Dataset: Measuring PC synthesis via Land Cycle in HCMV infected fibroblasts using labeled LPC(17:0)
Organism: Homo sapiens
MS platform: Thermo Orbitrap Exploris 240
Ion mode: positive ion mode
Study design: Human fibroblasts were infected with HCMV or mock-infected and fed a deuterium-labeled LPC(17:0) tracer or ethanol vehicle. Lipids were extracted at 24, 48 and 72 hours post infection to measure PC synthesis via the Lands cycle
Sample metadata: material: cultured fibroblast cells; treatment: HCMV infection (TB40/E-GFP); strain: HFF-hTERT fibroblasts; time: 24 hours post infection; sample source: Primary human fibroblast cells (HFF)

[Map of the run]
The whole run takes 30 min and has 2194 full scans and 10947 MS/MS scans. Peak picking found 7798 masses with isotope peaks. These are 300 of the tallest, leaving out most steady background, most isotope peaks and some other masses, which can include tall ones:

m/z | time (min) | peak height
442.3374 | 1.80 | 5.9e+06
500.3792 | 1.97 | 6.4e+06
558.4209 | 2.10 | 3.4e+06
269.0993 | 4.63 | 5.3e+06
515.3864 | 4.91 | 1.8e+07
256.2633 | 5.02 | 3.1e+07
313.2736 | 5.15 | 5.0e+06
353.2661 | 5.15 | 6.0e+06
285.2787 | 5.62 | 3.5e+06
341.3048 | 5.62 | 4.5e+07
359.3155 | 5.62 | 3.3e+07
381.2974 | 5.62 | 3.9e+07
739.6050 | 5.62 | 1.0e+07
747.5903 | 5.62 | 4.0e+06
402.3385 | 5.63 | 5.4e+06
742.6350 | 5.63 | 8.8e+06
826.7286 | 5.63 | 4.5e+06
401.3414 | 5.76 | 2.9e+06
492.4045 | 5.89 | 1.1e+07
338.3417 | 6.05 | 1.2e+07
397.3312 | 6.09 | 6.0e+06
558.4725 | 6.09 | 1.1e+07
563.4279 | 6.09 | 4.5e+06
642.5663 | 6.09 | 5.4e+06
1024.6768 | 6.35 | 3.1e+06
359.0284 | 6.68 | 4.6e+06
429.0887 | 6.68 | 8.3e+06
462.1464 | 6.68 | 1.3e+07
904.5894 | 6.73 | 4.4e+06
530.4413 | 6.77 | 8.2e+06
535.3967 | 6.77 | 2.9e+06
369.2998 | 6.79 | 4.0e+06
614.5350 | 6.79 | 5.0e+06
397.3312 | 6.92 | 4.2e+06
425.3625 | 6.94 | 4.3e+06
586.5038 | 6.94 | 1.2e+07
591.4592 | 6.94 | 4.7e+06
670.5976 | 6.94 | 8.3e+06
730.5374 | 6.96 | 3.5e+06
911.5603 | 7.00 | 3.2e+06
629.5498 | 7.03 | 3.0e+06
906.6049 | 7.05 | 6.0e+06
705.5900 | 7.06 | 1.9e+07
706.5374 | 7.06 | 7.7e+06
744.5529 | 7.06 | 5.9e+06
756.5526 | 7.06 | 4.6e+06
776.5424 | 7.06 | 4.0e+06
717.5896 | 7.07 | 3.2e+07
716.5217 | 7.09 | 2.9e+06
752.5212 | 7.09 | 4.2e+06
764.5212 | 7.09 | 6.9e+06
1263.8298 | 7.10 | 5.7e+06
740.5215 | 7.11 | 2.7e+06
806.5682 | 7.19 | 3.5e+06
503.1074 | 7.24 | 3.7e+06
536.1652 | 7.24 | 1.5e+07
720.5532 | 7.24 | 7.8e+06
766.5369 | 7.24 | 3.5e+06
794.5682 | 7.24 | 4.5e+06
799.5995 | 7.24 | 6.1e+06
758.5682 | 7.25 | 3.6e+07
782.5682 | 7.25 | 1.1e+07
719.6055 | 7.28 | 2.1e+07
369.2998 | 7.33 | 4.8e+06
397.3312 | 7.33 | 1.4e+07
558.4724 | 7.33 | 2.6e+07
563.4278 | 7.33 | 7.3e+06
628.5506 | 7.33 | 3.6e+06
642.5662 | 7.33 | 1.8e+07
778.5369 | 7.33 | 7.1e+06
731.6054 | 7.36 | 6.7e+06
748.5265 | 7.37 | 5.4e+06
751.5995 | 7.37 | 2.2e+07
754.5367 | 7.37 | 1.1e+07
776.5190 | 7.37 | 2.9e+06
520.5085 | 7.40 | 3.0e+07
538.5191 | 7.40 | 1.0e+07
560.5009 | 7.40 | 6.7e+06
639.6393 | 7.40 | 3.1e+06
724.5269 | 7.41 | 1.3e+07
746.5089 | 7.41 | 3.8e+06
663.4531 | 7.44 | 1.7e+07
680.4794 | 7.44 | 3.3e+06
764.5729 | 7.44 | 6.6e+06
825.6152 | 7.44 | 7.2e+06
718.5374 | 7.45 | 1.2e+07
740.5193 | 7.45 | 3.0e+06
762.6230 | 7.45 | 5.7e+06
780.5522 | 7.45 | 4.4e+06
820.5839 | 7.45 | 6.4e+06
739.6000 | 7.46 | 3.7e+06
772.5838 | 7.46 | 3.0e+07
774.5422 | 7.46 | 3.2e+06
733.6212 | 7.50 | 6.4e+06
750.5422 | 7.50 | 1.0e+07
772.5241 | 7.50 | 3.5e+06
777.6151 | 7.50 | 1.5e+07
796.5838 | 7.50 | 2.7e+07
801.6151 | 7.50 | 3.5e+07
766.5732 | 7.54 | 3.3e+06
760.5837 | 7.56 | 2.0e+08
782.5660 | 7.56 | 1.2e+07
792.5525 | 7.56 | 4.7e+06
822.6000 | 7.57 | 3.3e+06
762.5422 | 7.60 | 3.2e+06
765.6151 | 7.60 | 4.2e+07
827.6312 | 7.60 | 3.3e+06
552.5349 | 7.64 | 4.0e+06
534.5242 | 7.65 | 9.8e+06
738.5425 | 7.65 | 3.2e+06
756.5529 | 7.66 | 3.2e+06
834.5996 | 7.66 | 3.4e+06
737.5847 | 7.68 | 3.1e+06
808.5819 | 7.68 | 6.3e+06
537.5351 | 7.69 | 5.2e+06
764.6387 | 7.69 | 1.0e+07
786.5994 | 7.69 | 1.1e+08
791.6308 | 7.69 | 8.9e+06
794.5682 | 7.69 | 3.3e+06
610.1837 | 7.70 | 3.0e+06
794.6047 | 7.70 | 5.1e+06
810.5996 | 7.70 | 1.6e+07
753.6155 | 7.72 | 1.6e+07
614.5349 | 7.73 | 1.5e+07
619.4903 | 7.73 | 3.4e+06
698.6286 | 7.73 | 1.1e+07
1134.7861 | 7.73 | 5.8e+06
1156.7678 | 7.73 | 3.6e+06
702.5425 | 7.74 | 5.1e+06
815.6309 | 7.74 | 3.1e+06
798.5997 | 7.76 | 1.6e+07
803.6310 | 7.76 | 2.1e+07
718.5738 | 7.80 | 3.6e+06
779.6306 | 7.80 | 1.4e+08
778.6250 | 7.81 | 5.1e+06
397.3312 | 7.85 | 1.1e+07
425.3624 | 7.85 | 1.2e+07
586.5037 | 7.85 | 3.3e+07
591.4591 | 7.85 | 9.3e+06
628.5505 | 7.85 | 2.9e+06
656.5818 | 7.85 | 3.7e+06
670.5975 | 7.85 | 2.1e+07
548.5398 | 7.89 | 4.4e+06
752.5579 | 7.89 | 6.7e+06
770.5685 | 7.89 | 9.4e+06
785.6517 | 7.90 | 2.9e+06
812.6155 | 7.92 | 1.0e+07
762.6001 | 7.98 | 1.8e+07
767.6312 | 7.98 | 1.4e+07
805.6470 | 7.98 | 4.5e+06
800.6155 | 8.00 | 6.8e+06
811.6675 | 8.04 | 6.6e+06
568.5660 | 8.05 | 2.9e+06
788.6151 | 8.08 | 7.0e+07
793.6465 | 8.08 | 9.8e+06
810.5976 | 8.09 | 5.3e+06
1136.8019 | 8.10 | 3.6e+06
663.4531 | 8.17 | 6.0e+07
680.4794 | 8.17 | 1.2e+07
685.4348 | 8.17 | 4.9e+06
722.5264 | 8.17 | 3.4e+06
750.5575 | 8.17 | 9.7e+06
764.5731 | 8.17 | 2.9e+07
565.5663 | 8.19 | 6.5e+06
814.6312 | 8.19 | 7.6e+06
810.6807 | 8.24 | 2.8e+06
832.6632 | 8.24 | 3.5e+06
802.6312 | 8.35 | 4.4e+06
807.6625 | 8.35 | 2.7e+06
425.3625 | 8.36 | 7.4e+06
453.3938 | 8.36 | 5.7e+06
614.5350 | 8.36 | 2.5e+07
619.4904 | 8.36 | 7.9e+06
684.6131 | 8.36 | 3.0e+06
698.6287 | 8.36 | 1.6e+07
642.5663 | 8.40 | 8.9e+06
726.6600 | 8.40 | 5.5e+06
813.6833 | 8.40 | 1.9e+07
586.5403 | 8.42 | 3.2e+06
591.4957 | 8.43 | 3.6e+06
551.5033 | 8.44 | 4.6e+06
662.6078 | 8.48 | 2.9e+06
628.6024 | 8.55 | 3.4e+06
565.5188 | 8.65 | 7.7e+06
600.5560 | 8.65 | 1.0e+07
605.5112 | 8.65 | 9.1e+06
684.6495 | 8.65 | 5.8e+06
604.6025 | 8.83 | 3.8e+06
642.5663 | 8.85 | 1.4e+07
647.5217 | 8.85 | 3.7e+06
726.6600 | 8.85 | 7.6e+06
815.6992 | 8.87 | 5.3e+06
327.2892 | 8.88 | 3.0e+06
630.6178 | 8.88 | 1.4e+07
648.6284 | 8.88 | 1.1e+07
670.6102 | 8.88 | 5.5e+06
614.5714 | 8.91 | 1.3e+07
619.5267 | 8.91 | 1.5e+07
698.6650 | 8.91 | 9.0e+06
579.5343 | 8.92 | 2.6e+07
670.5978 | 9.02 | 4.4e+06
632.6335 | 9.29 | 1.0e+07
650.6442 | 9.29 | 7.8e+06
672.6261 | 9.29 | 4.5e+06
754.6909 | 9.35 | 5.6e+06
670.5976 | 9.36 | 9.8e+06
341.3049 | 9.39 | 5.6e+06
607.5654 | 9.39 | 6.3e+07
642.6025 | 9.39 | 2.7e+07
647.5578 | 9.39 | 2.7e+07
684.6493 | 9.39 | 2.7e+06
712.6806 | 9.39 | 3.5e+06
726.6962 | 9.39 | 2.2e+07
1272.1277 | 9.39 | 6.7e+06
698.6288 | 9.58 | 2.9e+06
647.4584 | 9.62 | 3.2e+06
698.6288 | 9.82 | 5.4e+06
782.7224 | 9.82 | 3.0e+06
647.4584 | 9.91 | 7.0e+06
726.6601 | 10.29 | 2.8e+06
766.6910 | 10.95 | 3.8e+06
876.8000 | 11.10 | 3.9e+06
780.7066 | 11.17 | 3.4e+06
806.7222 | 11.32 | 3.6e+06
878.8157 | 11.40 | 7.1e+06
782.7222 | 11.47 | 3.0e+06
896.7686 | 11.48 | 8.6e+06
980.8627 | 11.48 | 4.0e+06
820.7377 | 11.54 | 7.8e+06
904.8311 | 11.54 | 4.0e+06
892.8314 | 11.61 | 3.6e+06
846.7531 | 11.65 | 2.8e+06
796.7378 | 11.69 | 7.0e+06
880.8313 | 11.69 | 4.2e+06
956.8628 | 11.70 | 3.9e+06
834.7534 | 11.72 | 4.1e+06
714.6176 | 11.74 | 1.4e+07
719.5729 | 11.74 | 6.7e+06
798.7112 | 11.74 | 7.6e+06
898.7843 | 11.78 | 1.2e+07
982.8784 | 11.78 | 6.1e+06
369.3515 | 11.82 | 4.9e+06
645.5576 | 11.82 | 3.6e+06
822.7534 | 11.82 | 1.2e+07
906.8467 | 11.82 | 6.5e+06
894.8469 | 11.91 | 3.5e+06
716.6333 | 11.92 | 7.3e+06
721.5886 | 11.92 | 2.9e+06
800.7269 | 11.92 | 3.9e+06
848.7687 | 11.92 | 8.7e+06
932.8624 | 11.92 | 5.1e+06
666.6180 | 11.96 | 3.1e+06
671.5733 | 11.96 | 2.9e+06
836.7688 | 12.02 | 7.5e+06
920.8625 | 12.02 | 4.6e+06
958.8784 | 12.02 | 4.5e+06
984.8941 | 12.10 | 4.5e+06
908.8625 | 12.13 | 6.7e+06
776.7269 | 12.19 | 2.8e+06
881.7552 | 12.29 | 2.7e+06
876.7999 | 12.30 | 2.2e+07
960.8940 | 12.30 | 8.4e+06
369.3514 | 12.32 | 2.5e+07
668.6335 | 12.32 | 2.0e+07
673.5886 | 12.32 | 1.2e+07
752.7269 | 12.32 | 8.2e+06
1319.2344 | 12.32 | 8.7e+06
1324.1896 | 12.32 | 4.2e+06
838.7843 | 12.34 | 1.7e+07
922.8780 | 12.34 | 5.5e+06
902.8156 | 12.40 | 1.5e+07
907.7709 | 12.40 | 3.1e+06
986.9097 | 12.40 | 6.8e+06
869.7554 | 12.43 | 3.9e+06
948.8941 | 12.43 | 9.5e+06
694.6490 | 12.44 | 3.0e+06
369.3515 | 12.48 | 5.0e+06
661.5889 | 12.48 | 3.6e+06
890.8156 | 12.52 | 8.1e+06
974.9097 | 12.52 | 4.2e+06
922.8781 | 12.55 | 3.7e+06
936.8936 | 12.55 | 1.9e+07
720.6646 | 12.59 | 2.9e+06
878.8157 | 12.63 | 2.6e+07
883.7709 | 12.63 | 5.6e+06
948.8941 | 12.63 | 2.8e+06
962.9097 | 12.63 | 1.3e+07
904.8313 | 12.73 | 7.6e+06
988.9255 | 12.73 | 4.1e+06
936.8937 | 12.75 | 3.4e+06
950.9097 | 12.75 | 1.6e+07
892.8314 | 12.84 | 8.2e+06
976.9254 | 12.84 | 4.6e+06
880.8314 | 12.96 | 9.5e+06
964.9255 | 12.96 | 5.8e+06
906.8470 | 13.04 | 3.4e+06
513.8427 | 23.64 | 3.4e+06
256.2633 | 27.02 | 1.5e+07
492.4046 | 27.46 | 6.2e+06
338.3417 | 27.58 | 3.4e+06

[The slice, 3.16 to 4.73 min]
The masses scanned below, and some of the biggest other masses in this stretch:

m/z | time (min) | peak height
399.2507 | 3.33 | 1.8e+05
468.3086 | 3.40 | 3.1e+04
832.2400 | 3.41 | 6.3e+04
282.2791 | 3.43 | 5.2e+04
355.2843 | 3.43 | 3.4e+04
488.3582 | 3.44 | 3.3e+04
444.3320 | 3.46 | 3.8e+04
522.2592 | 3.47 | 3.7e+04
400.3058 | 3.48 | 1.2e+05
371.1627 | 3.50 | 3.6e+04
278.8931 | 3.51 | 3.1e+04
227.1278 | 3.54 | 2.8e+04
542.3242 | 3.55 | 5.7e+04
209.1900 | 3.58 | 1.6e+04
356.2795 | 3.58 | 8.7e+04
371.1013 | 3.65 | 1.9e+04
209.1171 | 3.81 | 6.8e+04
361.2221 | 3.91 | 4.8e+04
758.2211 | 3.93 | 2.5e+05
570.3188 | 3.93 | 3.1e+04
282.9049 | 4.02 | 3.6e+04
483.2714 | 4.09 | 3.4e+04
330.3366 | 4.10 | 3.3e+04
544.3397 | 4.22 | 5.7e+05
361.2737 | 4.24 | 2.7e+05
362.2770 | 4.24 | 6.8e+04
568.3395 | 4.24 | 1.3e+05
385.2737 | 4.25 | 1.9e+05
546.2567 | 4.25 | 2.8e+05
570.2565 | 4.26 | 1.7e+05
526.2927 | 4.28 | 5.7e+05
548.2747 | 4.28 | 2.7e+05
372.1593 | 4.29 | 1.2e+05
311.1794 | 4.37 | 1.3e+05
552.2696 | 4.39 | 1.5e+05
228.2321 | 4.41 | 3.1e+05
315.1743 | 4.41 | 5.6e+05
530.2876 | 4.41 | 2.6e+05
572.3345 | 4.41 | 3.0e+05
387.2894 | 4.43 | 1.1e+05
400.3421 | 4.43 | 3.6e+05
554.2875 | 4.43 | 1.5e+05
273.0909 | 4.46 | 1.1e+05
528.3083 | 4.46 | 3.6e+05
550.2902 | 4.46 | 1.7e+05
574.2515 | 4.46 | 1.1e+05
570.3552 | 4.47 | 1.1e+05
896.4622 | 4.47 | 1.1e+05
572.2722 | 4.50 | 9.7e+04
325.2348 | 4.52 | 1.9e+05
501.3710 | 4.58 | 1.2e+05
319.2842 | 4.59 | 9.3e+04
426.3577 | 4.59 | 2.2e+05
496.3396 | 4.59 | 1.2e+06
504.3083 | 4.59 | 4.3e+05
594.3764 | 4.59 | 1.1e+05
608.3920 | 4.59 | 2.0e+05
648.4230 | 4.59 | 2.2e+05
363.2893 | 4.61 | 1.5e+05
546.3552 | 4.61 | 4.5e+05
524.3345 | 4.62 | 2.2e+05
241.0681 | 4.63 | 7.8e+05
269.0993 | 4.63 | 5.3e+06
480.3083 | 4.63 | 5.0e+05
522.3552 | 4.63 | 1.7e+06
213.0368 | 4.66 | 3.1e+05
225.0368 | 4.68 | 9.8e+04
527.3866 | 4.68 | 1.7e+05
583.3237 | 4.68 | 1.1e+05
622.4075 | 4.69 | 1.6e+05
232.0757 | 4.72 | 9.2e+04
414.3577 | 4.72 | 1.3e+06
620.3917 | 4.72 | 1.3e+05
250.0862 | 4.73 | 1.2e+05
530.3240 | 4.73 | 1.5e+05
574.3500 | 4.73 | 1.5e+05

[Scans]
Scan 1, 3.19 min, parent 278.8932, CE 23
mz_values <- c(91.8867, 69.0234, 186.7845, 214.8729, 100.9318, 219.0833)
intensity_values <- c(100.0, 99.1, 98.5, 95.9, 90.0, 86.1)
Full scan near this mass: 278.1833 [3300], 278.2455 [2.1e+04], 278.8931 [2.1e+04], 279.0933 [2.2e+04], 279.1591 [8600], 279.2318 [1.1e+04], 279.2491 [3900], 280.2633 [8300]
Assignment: Reads as inorganic or metal-containing ion. (p = 0.65) The spectrum may be mixed.

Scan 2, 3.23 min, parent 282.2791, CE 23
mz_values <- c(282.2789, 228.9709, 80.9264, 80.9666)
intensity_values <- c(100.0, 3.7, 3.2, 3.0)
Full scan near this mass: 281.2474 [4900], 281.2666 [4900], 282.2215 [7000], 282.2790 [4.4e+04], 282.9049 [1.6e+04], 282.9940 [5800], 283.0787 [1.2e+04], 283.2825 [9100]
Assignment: Best ion formula, uncertain: C18H36NO+.

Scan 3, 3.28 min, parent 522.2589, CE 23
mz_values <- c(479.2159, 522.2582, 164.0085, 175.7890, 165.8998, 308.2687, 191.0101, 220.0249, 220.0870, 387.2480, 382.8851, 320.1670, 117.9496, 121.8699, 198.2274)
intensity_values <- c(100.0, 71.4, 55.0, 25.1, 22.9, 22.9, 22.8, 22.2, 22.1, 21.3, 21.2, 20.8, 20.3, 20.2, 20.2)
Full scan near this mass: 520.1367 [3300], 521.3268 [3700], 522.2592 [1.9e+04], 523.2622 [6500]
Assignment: Ion C25H42NNaO7P+, likely [M+Na]+ of C25H42NO7P; structure open. A better scan would help confirm this. (p = 0.77).
Annotated peaks: m/z 164.0085 C2H8NNaO4P+; m/z 479.2159 C23H37NaO7P+ (loss of C2H5N); m/z 522.2582 C25H42NNaO7P+ (precursor)

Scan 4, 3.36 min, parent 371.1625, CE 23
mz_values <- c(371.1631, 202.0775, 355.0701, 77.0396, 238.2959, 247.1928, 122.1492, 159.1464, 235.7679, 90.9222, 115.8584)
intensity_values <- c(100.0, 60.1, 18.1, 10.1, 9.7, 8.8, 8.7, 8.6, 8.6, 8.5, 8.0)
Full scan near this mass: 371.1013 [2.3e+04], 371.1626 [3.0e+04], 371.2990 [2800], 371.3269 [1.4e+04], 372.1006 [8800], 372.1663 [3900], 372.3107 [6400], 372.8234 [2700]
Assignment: Reads as siloxane background ion. A better scan would help confirm this. (p = 0.93) The spectrum may be mixed.

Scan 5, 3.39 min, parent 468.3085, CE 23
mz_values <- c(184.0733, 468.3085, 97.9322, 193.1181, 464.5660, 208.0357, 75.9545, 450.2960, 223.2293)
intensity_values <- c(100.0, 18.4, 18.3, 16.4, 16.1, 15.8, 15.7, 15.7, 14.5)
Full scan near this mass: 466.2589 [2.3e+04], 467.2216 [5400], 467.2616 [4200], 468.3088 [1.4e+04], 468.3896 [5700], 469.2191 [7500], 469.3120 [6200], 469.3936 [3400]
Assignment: Best ion formula, uncertain: C22H47NO7P+. (p = 0.88). Likely class: Glycerophospholipids.
Annotated peaks: m/z 184.0733 C5H15NO4P+; m/z 468.3085 C22H47NO7P+ (precursor)

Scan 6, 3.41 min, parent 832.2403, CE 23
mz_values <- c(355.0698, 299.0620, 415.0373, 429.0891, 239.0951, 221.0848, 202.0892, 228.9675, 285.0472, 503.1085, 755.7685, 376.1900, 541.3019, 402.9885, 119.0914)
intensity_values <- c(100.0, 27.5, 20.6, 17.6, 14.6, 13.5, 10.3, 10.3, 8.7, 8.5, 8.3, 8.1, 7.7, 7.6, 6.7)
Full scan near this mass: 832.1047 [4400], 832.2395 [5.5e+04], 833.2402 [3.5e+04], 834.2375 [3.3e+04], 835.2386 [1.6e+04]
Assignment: Reads as siloxane background ion. (p = 0.95)

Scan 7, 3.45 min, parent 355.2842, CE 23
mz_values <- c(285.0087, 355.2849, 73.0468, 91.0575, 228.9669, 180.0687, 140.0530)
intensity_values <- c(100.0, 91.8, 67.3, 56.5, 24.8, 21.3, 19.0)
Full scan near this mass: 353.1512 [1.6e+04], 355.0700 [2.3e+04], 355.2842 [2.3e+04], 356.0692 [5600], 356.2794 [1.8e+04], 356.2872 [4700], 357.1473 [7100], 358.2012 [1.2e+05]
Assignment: Reads as siloxane background ion. (p = 0.95)

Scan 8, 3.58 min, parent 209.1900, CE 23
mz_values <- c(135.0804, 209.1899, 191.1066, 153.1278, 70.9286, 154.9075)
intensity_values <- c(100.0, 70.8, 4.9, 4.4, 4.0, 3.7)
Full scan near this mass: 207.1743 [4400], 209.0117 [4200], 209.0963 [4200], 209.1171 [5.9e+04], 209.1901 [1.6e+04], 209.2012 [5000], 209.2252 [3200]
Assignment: Best ion formula, uncertain: C14H25O+. A better scan would help confirm this. The spectrum may be mixed.

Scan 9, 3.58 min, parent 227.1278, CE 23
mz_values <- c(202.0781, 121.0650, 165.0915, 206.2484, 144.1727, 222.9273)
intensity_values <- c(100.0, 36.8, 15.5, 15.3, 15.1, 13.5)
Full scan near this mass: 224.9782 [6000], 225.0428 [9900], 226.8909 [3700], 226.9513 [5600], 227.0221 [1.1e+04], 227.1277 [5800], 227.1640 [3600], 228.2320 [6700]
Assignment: Best ion formula, uncertain: C12H19O4+. This ion alone may not settle the call. Much of the strong signal is not assigned to this ion. The spectrum may be mixed.

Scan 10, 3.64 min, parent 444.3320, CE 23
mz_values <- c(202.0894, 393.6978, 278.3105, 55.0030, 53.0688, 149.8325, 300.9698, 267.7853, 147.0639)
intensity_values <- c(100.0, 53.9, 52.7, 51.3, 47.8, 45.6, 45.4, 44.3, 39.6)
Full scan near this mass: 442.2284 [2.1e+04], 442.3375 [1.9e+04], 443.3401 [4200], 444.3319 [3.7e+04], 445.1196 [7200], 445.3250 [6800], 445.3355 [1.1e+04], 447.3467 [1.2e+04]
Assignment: Best ion formula, uncertain: C24H46NO6+. A better scan would help confirm this. Much of the strong signal is not assigned to this ion.

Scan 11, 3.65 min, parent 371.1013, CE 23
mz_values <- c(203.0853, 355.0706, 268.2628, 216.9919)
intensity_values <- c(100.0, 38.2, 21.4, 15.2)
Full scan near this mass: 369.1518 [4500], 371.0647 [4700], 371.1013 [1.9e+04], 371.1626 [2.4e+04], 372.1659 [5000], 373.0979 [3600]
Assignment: Reads as siloxane background ion. A better scan would help confirm this. (p = 0.93) The spectrum may be mixed.

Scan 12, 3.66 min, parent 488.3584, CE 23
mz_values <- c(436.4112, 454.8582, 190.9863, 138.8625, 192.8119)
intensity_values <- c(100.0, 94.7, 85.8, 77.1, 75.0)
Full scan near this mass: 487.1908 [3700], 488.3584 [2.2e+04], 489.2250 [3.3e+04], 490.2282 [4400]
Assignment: The ion is C26H50NO7+. A better scan would help confirm this. Much of the strong signal is not assigned to this ion.

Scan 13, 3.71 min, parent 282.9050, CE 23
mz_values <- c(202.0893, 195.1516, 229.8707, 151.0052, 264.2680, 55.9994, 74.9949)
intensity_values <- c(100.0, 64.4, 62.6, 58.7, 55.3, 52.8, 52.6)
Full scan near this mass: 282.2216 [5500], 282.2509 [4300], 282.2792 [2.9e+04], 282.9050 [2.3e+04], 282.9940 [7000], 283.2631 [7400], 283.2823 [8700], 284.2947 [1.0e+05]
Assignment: Best ion formula, uncertain: C8H5KO3PS2+. A better scan would help confirm this. The spectrum may be mixed.

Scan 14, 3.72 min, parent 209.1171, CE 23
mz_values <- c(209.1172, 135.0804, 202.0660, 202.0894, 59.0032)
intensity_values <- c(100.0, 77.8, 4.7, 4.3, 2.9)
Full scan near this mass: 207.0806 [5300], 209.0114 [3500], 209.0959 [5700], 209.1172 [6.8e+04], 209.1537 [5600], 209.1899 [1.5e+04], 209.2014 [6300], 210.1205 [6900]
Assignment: The ion is C12H17O3+. (p = 0.98).
Annotated peaks: m/z 135.0804 C9H11O+ (loss of C3H6O2); m/z 209.1172 C12H17O3+ (precursor)

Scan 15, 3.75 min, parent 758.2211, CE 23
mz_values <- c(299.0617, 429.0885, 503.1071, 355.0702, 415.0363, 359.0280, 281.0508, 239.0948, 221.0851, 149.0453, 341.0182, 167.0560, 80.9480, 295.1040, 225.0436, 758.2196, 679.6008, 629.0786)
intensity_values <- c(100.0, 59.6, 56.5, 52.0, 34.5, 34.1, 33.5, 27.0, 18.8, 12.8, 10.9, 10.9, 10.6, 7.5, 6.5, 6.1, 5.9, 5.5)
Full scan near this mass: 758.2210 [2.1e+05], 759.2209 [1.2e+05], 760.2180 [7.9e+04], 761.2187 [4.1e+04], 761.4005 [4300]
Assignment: No confident match or formula.

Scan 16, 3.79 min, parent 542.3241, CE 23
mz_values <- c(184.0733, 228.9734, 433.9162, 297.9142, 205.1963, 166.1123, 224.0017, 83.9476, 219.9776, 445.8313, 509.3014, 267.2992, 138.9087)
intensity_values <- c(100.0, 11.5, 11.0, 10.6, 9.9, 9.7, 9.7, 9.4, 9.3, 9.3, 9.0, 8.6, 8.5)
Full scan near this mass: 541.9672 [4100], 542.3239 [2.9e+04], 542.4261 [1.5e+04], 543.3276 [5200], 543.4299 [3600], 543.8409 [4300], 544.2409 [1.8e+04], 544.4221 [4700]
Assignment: A weak lead: LPC 20:5, C28H48NO7P, [M+H]+. (p = 0.51).
Annotated peaks: m/z 184.0733 C5H15NO4P+

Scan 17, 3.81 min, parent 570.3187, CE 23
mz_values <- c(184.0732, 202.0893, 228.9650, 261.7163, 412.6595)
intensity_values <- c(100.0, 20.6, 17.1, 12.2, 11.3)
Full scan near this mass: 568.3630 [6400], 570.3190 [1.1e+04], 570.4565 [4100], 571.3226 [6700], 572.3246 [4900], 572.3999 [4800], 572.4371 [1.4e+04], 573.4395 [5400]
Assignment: Best ion formula, uncertain: C29H49NO8P+. (p = 0.62).
Annotated peaks: m/z 184.0732 C5H15NO4P+

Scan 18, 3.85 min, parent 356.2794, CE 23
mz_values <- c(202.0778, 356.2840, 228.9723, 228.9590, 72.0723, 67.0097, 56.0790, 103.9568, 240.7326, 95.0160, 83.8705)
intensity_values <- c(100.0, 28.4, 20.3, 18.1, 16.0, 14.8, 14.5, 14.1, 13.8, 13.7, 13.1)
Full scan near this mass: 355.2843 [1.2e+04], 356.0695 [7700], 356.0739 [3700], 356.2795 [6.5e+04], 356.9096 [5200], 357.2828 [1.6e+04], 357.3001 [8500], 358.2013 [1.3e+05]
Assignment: Reads as siloxane background ion. A better scan would help confirm this. (p = 0.93)

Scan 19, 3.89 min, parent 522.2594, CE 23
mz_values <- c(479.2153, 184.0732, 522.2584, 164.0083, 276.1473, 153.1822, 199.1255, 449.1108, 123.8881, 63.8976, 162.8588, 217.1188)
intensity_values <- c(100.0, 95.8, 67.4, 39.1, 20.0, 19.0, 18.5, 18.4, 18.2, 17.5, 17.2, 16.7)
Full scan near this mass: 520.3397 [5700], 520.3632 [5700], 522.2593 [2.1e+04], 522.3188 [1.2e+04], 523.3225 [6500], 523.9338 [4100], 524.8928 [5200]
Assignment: Best ion formula, uncertain: C25H42NNaO7P+. A better scan would help confirm this. (p = 0.81).
Annotated peaks: m/z 164.0083 C2H8NNaO4P+; m/z 479.2153 C23H37NaO7P+ (loss of C2H5N); m/z 522.2584 C25H42NNaO7P+ (precursor)

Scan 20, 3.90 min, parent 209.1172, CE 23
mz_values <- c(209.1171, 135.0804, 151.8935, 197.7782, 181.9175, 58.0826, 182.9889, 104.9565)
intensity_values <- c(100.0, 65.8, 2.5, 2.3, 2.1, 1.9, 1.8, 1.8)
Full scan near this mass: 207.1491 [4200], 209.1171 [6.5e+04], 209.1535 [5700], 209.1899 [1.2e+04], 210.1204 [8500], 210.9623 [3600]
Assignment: The ion is C12H17O3+. (p = 0.95).
Annotated peaks: m/z 135.0804 C9H11O+ (loss of C3H6O2); m/z 209.1171 C12H17O3+ (precursor)

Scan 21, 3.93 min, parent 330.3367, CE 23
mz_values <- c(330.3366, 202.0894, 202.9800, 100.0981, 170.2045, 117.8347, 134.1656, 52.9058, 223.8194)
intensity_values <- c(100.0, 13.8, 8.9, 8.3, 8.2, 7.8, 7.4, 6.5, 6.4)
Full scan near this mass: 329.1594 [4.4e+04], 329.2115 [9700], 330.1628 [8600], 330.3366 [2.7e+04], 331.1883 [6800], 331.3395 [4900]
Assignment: Best ion formula, uncertain: C20H44NO2+.

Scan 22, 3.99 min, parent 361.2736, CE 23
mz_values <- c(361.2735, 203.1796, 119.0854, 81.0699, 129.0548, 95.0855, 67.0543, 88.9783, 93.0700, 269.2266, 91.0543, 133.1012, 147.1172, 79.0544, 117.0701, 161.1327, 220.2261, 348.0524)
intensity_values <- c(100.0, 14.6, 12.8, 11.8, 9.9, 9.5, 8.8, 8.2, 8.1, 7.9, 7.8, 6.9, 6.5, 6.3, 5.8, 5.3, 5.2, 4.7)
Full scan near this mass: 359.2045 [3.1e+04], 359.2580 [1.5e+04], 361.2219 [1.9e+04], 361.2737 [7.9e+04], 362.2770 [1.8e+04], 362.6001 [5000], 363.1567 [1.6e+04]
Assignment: The ion is C23H37O3+. (p = 1.00).
Annotated peaks: m/z 67.0543 C5H7+; m/z 79.0544 C6H7+; m/z 81.0699 C6H9+; m/z 91.0543 C7H7+; m/z 93.0700 C7H9+; m/z 95.0855 C7H11+; m/z 117.0701 C9H9+; m/z 119.0854 C9H11+; m/z 129.0548 C6H9O3+; m/z 133.1012 C10H13+; m/z 147.1172 C11H15+; m/z 161.1327 C12H17+; m/z 203.1796 C15H23+ (loss of C8H14O3); m/z 269.2266 C20H29+ (loss of C3H8O3); m/z 361.2735 C23H37O3+ (precursor)

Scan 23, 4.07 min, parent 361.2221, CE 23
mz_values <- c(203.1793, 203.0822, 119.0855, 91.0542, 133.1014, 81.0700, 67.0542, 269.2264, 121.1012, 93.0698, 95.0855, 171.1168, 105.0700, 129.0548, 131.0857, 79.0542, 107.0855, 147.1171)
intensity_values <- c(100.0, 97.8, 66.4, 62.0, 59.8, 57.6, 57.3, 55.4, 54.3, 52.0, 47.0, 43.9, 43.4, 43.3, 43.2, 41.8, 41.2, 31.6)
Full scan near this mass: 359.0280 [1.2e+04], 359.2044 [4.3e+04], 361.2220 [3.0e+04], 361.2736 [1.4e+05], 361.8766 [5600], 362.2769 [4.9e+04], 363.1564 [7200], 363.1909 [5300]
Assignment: [M+H]+ of C18H32O7; best candidate, uncertain: Tributyl citrate, CCCCOC(=O)CC(O)(CC(=O)OCCCC)C(=O)OCCCC. A better scan would help confirm this. (p = 0.57) The spectrum may be mixed.
Candidates for C18H32O7 [M+H]+, with the chance of each: Tributyl citrate, CCCCOC(=O)CC(O)(CC(=O)OCCCC)C(=O)OCCCC (0.57); CCCCOC(=O)CC(O)(CC(=O)OCC(C)C)C(=O)OCCCC (0.04); something else (0.39)
Annotated peaks: m/z 67.0542 C5H7+; m/z 79.0542 C6H7+; m/z 81.0700 C6H9+; m/z 91.0542 C7H7+; m/z 93.0698 C7H9+; m/z 95.0855 C7H11+; m/z 105.0700 C8H9+; m/z 107.0855 C8H11+; m/z 119.0855 C9H11+; m/z 121.1012 C9H13+; m/z 129.0548 C6H9O3+; m/z 131.0857 C10H11+; m/z 133.1014 C10H13+; m/z 147.1171 C11H15+; m/z 171.1168 C13H15+; m/z 203.1793 C15H23+

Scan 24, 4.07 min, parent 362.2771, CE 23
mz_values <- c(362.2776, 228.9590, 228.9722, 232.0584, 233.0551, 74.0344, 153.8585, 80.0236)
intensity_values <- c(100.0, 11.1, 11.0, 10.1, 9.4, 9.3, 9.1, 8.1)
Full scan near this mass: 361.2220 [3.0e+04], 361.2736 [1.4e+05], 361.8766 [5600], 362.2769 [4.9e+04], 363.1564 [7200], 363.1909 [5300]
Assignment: Best ion formula, uncertain: C23H37O3+. What was isolated is the M+1 isotope of that ion.

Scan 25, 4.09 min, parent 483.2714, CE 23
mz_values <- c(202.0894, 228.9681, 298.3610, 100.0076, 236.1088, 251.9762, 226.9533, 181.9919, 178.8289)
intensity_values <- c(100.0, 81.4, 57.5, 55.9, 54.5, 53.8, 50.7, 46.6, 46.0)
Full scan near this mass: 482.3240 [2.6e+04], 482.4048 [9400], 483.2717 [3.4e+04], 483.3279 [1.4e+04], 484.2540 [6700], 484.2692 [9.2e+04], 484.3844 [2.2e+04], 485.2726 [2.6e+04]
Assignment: Best ion formula, uncertain: C27H40NaO6+. This ion alone may not settle the call. Much of the strong signal is not assigned to this ion.

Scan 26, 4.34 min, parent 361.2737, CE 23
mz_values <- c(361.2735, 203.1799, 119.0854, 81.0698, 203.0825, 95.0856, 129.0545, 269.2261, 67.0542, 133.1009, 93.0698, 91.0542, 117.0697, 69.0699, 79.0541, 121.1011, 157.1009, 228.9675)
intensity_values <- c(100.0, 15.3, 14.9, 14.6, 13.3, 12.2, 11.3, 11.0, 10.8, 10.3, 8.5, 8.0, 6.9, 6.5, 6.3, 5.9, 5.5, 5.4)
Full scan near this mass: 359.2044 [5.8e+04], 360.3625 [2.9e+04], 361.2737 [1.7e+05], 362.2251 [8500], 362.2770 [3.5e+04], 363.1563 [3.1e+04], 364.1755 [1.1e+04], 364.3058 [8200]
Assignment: The ion is C23H37O3+. (p = 1.00).
Annotated peaks: m/z 67.0542 C5H7+; m/z 69.0699 C5H9+; m/z 79.0541 C6H7+; m/z 81.0698 C6H9+; m/z 91.0542 C7H7+; m/z 93.0698 C7H9+; m/z 95.0856 C7H11+; m/z 117.0697 C9H9+; m/z 119.0854 C9H11+; m/z 121.1011 C9H13+; m/z 129.0545 C6H9O3+; m/z 133.1009 C10H13+; m/z 157.1009 C12H13+; m/z 203.1799 C15H23+ (loss of C8H14O3); m/z 269.2261 C20H29+ (loss of C3H8O3); m/z 361.2735 C23H37O3+ (precursor)

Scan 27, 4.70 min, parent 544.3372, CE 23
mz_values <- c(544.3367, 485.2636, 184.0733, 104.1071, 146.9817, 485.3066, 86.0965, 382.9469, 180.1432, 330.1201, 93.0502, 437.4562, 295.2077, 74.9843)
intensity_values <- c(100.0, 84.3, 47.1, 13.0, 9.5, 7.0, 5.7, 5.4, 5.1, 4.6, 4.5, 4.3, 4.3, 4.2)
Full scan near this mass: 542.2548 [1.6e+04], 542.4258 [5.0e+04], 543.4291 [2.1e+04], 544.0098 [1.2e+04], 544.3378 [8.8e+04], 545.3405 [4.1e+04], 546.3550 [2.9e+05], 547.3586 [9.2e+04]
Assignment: Ion C26H52NNaO7P+, likely [M+Na]+ of C26H52NO7P; structure open. (p = 0.94).
Annotated peaks: m/z 86.0965 C5H12N+; m/z 104.1071 C5H14NO+; m/z 146.9817 C2H5NaO4P+; m/z 485.2636 C23H43NaO7P+ (loss of C3H9N); m/z 544.3367 C26H52NNaO7P+ (precursor)

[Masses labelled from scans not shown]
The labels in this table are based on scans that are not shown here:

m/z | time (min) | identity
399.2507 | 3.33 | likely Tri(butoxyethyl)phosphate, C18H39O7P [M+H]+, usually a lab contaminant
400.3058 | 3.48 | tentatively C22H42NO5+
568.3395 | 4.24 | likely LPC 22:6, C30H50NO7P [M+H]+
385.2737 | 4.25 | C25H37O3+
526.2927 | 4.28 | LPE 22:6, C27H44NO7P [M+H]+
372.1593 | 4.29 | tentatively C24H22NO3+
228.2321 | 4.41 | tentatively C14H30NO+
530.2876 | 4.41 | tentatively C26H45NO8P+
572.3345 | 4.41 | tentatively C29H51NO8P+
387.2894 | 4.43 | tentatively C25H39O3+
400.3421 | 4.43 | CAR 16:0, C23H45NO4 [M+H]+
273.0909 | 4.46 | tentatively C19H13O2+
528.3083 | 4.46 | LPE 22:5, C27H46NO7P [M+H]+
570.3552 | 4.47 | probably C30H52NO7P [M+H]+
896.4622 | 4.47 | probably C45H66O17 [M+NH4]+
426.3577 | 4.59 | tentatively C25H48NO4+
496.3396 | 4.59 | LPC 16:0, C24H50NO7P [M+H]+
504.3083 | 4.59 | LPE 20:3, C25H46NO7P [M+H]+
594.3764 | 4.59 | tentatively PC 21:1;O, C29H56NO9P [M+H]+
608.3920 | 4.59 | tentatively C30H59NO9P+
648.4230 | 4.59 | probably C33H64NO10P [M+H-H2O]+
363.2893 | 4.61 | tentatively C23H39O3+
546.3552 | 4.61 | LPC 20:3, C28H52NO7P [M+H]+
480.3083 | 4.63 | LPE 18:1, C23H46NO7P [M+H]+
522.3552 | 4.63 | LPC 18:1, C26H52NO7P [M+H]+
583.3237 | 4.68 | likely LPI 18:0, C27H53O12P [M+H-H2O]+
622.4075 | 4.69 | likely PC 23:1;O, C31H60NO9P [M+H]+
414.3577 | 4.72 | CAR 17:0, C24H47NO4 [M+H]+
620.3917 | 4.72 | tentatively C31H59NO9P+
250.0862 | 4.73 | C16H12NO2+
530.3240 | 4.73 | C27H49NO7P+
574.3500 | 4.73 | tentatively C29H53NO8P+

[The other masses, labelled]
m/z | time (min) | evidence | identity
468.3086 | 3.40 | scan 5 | tentatively C22H47NO7P+
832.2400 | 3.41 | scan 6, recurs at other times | probably a siloxane background ion (perhaps background, or a peak's tail)
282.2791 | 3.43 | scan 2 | tentatively C18H36NO+
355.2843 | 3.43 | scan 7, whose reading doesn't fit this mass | unlabelled
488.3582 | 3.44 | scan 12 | probably C26H50NO7+ (the spectrum may be mixed)
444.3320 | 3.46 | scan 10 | tentatively C24H46NO6+ (the spectrum may be mixed)
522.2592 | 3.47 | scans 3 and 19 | probably C25H42NO7P [M+Na]+
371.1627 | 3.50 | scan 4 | probably a siloxane background ion
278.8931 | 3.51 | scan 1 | probably an inorganic or metal-containing ion
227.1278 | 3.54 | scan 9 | tentatively C12H19O4+ (the spectrum may be mixed)
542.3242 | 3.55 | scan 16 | tentatively LPC 20:5, C28H48NO7P [M+H]+
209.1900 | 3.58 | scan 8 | tentatively C14H25O+ (the spectrum may be mixed)
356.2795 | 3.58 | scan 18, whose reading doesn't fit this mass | unlabelled
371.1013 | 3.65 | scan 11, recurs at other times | probably a siloxane background ion (perhaps background, or a peak's tail)
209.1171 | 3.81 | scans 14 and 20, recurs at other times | C12H17O3+ (perhaps background, or a peak's tail)
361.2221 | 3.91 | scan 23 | tentatively Tributyl citrate, C18H32O7 [M+H]+ (the spectrum may be mixed), usually a lab contaminant
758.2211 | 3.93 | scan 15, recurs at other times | unlabelled (perhaps background, or a peak's tail)
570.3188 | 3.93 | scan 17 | tentatively C29H49NO8P+
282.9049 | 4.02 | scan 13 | tentatively C8H5KO3PS2+ (the spectrum may be mixed)
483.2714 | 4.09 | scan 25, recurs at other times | tentatively C27H40NaO6+ (the spectrum may be mixed) (perhaps background, or a peak's tail)
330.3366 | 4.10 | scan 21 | tentatively C20H44NO2+
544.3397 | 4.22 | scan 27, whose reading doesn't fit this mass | unlabelled
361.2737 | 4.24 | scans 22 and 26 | C23H37O3+
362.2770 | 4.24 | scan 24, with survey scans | probably an isotope peak of 361.2737
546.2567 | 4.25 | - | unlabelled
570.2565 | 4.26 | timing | probably [M+2Na-H]+ of the molecule that gives 526.2927 (LPE 22:6)
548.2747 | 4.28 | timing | probably [M+Na]+ of the molecule that gives 526.2927 (LPE 22:6)
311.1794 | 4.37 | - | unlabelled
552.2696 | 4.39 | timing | probably [M+Na]+ of the molecule that gives 530.2876 (tentatively C26H44NO8P)
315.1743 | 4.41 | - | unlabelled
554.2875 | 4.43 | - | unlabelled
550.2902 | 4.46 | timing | probably [M+Na]+ of the molecule that gives 528.3083 (LPE 22:5)
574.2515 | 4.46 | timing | probably [M+2Na-H]+ of the molecule that gives 530.2876 (tentatively C26H44NO8P)
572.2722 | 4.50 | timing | probably [M+2Na-H]+ of the molecule that gives 528.3083 (LPE 22:5)
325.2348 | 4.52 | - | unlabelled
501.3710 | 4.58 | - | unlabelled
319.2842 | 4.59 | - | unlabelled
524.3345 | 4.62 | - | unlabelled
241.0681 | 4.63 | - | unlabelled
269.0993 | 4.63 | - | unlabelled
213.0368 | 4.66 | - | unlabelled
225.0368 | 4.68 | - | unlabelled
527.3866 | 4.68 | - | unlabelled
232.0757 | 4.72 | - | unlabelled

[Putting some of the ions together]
- At 4.28 min, 3 masses probably come from one molecule, LPE 22:6 (C27H44NO7P): 526.2927 [M+H]+, 548.2747 [M+Na]+ and 570.2565 [M+2Na-H]+.
- At 4.41 min, 3 masses probably come from one molecule, C26H44NO8P: 530.2876 [M+H]+, 552.2696 [M+Na]+ and 574.2515 [M+2Na-H]+.
- At 4.46 min, 3 masses probably come from one molecule, LPE 22:5 (C27H46NO7P): 528.3083 [M+H]+, 550.2902 [M+Na]+ and 572.2722 [M+2Na-H]+.